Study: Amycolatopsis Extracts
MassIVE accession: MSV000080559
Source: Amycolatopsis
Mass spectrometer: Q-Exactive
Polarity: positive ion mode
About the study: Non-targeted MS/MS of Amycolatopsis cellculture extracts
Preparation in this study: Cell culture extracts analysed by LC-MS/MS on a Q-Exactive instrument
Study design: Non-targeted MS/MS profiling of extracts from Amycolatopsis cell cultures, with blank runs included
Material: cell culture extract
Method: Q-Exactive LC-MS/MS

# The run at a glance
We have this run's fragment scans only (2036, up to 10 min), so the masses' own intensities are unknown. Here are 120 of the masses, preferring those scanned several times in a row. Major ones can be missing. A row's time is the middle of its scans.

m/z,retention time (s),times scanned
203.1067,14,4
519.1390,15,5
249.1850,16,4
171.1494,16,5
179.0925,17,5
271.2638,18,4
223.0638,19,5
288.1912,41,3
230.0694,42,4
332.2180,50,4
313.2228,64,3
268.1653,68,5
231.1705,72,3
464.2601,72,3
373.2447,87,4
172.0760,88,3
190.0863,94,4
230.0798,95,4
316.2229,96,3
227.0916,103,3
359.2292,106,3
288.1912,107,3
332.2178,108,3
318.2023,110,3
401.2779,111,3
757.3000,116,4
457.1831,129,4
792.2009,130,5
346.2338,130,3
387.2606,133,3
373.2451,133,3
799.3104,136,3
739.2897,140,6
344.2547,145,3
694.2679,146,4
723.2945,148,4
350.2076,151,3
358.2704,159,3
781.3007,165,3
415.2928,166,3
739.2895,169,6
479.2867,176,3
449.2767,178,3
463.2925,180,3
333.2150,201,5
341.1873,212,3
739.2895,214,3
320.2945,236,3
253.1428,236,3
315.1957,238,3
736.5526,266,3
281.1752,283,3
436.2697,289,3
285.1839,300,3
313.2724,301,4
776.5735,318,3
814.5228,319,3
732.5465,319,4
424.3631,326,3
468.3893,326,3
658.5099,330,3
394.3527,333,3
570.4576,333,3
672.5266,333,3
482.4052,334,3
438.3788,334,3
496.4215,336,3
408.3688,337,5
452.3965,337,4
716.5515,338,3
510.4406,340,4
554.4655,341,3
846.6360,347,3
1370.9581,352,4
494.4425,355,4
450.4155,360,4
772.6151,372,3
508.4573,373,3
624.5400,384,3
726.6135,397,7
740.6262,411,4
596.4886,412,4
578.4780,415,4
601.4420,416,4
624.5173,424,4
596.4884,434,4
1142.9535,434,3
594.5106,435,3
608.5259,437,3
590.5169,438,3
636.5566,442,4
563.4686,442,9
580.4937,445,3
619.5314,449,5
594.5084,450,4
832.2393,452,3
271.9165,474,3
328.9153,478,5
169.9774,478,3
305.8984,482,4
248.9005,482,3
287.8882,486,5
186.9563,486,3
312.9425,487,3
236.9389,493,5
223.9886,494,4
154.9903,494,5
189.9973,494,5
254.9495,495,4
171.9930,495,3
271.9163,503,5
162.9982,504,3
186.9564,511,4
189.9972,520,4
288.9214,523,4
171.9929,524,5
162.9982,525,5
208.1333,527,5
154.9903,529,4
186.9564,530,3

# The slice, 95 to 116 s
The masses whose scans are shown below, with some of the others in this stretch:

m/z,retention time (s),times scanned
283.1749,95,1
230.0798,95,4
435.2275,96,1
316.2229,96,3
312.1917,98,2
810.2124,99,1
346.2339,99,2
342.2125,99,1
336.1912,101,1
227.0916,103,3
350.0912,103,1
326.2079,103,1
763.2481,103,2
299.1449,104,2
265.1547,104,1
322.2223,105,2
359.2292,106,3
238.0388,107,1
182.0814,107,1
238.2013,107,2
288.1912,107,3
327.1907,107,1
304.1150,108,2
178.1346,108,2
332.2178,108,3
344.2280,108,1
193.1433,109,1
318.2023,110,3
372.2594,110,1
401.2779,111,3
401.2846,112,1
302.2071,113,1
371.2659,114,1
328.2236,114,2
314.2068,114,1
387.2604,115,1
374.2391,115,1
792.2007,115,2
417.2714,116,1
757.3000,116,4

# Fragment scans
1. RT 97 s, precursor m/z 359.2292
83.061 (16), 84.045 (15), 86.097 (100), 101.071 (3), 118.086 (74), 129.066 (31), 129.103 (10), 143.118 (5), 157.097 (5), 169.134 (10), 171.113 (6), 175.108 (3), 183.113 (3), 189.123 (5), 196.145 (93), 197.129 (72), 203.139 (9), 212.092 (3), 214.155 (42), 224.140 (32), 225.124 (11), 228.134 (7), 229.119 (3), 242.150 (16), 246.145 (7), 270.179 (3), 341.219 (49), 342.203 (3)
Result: Peaks explained: 197.129 C10H17N2O2+, 196.145 C10H18N3O+, 118.086 C5H12NO2+, 86.097 C5H12N+. Ion C16H31N4O5+, likely [M+H]+ of C16H30N4O5; structure open.

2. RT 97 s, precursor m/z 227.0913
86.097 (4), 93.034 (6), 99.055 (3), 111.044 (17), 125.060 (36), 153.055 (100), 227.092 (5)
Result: Fragments: 153.055 C8H9O3+, 125.060 C7H9O2+, 111.044 C6H7O2+, 93.034 C6H5O+. Ion C11H15O5+, likely [M+H]+ of C11H14O5; structure open.
Candidates for C11H14O5 [M+H]+, with the chance of each: 2-(4-hydroxy-3-methoxyphenyl)-1,3-dioxan-5-ol, COc1cc(C2OCC(O)CO2)ccc1O: 13%; other: 87%

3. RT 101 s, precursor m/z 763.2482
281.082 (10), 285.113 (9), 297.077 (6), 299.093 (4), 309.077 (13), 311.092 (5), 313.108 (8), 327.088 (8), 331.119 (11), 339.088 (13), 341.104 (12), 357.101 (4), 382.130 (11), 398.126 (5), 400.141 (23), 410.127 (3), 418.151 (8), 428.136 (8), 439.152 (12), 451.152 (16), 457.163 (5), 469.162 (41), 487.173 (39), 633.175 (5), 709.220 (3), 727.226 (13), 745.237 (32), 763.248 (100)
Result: Neutral losses: H2O to 745.237, 2 H2O to 727.226.

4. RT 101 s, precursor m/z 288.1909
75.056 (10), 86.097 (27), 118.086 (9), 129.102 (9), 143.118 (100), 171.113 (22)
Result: Assigned ions: 171.113 C8H15N2O2+, 143.118 C7H15N2O+, 86.097 C5H12N+, 75.056 C2H7N2O+. Ion C13H26N3O4+, likely [M+H]+ of C13H25N3O4; structure open.
Candidates for C13H25N3O4 [M+H]+, with the chance of each: Gly-Ile-Val, CCC(C)C(NC(=O)CN)C(=O)NC(C(=O)O)C(C)C: 23%; Gly-Leu-Val, CC(C)CC(NC(=O)CN)C(=O)NC(C(=O)O)C(C)C: 7%; other: 70%

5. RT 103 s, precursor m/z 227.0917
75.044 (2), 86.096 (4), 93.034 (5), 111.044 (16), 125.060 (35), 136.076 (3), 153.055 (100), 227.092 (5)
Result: Fragment formulas: 153.055 C8H9O3+, 125.060 C7H9O2+, 111.044 C6H7O2+, 93.034 C6H5O+. Ion C11H15O5+, likely [M+H]+ of C11H14O5; structure open.
Candidates for C11H14O5 [M+H]+, with the chance of each: 2-(4-hydroxy-3-methoxyphenyl)-1,3-dioxan-5-ol, COc1cc(C2OCC(O)CO2)ccc1O: 13%; other: 87%

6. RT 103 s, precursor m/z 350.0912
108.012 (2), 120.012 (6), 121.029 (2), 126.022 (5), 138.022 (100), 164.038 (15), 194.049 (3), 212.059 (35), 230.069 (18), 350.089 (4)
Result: Formula candidates: C13H20NO8S+ 0.81. If C13H20NO8S+: fragment formulas: 230.069 C6H16NO6S+, 212.059 C6H14NO5S+, 164.038 C5H10NO3S+, 138.022 C3H8NO3S+, 126.022 C2H8NO3S+, 120.012 C3H6NO2S+.

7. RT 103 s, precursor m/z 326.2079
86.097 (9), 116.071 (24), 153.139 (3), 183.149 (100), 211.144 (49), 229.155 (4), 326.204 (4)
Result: Assigned product ions: 211.144 C11H19N2O2+, 183.149 C10H19N2O+, 116.071 C5H10NO2+, 86.097 C5H12N+. Ion C16H28N3O4+, likely [M+H]+ of C16H27N3O4; structure open.
Candidates for C16H27N3O4 [M+H]+, with the chance of each: Pro-Ile-Pro, CCC(C)C(NC(=O)C1CCCN1)C(=O)N1CCCC1C(=O)O: 29%; Pro-Leu-Pro, CC(C)CC(NC(=O)C1CCCN1)C(=O)N1CCCC1C(=O)O: 14%; other: 57%

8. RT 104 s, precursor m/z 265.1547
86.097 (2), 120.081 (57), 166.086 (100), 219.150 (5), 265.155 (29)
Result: Fragments: 219.150 C13H19N2O+, 166.086 C9H12NO2+, 120.081 C8H10N+. Tentatively 2-(5-aminopentanoylamino)-3-phenylpropanoic acid, NCCCCC(=O)NC(Cc1ccccc1)C(=O)O or a related isomer (C14H20N2O3, [M+H]+). Likely class: Carboxylic acids and derivatives.
Candidates for C14H20N2O3 [M+H]+, with the chance of each: 2-(5-aminopentanoylamino)-3-phenylpropanoic acid, NCCCCC(=O)NC(Cc1ccccc1)C(=O)O: 24%; 2-(4-aminopentanoylamino)-3-phenylpropanoic acid, CC(N)CCC(=O)NC(Cc1ccccc1)C(=O)O: 11%; 2-[(4-amino-2-methylbutanoyl)amino]-3-phenylpropanoic acid, CC(CCN)C(=O)NC(Cc1ccccc1)C(=O)O: 4%; other: 61%

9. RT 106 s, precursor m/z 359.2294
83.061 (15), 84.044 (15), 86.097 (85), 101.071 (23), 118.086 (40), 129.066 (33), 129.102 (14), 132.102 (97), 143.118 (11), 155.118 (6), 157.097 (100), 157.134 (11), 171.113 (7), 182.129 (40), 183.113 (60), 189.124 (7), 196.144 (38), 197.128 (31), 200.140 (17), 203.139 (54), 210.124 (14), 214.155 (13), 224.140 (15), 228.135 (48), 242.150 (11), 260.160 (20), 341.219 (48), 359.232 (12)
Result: Fragments: 183.113 C9H15N2O2+, 157.097 C7H13N2O2+, 132.102 C6H14NO2+, 86.097 C5H12N+. Ion C16H31N4O5+, likely [M+H]+ of C16H30N4O5; structure open. Likely class: Polypeptides.

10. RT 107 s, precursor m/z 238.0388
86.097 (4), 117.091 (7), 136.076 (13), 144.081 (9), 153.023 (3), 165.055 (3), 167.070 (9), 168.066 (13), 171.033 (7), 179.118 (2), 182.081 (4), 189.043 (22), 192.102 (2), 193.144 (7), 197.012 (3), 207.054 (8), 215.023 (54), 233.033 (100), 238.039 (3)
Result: Not annotated.

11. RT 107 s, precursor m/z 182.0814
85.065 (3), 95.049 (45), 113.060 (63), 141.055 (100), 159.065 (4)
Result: Fragments: 141.055 C7H9O3+, 113.060 C6H9O2+. Best ion formula, uncertain: C9H12NO3+.

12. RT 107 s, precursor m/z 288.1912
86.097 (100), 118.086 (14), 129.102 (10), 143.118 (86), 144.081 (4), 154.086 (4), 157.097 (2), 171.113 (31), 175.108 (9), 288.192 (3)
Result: Assigned ions: 175.108 C7H15N2O3+, 171.113 C8H15N2O2+, 143.118 C7H15N2O+, 129.102 C6H13N2O+, 118.086 C5H12NO2+, 86.097 C5H12N+. Ion C13H26N3O4+, likely [M+H]+ of C13H25N3O4; structure open.
Candidates for C13H25N3O4 [M+H]+, with the chance of each: Gly-Ile-Val, CCC(C)C(NC(=O)CN)C(=O)NC(C(=O)O)C(C)C: 23%; Gly-Leu-Val, CC(C)CC(NC(=O)CN)C(=O)NC(C(=O)O)C(C)C: 7%; other: 70%

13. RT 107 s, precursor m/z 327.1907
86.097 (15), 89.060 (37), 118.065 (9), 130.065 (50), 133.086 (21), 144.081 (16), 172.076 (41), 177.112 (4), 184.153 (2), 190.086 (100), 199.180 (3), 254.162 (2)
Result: Formula candidates: C16H27N2O5+ 0.17. Small ions: 144.081 C10H10N+, 130.065 C9H8N+, 118.065 C8H8N+, 89.060 C4H9O2+, 86.097 C5H12N+. Possible markers: 130.065 (indole methylene), 89.060 (polyethylene glycol unit).

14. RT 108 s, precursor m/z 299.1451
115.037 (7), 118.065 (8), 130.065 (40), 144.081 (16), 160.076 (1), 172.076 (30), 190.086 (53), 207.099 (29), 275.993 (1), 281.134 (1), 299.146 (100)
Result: Unassigned.

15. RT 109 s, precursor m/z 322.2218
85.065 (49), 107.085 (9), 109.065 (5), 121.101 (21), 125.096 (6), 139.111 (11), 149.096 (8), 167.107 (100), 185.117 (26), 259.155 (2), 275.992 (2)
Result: Peaks explained: 167.107 C10H15O2+, 139.111 C9H15O+, 121.101 C9H13+, 85.065 C5H9O+. Ion C15H32NO6+, likely [M+NH4]+ of C15H28O6; structure open.

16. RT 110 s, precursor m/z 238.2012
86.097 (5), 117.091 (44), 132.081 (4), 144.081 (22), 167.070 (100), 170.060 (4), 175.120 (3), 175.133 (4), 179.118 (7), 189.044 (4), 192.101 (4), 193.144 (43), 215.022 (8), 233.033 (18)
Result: Best ion formula, uncertain: C11H28NO4+. This scan alone may not settle the call. Much of the strong signal is not assigned to this ion.

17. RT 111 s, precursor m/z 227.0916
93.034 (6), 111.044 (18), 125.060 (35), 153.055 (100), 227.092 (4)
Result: Peaks explained: 153.055 C8H9O3+, 125.060 C7H9O2+, 111.044 C6H7O2+, 93.034 C6H5O+. Ion C11H15O5+, likely [M+H]+ of C11H14O5; structure open.
Candidates for C11H14O5 [M+H]+, with the chance of each: 2-(4-hydroxy-3-methoxyphenyl)-1,3-dioxan-5-ol, COc1cc(C2OCC(O)CO2)ccc1O: 13%; other: 87%

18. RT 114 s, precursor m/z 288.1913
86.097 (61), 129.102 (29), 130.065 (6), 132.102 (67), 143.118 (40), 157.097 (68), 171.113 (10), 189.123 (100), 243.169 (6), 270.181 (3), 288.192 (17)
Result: Fragment formulas: 189.123 C8H17N2O3+, 157.097 C7H13N2O2+. Ion C13H26N3O4+, likely [M+H]+ of C13H25N3O4; structure open. Likely class: Polypeptides.
Candidates for C13H25N3O4 [M+H]+, with the chance of each: Val-Gly-Ile, CCC(C)C(NC(=O)CNC(=O)C(N)C(C)C)C(=O)O: 16%; Val-Gly-Leu, CC(C)CC(NC(=O)CNC(=O)C(N)C(C)C)C(=O)O: 4%; other: 80%

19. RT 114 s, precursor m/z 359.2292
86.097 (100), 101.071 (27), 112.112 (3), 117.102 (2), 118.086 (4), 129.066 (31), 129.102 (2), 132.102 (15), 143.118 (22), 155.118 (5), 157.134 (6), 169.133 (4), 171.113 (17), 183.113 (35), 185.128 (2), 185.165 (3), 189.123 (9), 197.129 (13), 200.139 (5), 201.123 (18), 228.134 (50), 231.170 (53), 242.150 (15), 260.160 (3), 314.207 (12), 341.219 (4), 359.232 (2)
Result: Fragments: 231.170 C11H23N2O3+, 86.097 C5H12N+. Ion C16H31N4O5+, likely [M+H]+ of C16H30N4O5; structure open.

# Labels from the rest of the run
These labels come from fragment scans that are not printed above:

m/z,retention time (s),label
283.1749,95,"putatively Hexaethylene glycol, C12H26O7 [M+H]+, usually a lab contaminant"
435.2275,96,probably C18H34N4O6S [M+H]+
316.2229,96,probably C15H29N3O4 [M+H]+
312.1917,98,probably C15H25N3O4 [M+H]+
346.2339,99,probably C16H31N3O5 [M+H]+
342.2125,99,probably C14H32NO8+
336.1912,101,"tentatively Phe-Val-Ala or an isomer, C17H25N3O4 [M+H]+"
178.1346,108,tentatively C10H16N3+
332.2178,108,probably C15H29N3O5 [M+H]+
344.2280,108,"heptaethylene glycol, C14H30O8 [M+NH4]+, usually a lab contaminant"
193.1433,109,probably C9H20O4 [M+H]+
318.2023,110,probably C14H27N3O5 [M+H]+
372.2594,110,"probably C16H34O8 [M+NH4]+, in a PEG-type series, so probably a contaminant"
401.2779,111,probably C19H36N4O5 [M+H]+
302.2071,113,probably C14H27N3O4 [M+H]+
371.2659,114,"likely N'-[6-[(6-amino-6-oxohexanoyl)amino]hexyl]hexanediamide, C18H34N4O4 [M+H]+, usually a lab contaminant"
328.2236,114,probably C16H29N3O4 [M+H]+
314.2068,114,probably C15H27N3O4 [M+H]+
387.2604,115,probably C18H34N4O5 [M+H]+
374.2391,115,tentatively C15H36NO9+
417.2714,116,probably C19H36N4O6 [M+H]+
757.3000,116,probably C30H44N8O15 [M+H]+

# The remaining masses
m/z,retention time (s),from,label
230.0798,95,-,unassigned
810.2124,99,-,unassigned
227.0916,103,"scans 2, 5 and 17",probably C11H14O5 [M+H]+
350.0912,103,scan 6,unassigned
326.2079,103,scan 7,probably C16H27N3O4 [M+H]+
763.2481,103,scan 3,unassigned
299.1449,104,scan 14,unassigned
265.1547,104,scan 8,"tentatively 2-(5-aminopentanoylamino)-3-phenylpropanoic acid or an isomer, C14H20N2O3 [M+H]+"
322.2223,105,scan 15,probably C15H28O6 [M+NH4]+
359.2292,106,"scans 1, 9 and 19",probably C16H30N4O5 [M+H]+
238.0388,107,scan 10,unassigned
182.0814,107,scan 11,tentatively C9H12NO3+
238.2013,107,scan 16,tentatively C11H28NO4+ (the spectrum may be mixed)
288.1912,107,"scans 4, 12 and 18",probably C13H25N3O4 [M+H]+
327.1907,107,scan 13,unassigned
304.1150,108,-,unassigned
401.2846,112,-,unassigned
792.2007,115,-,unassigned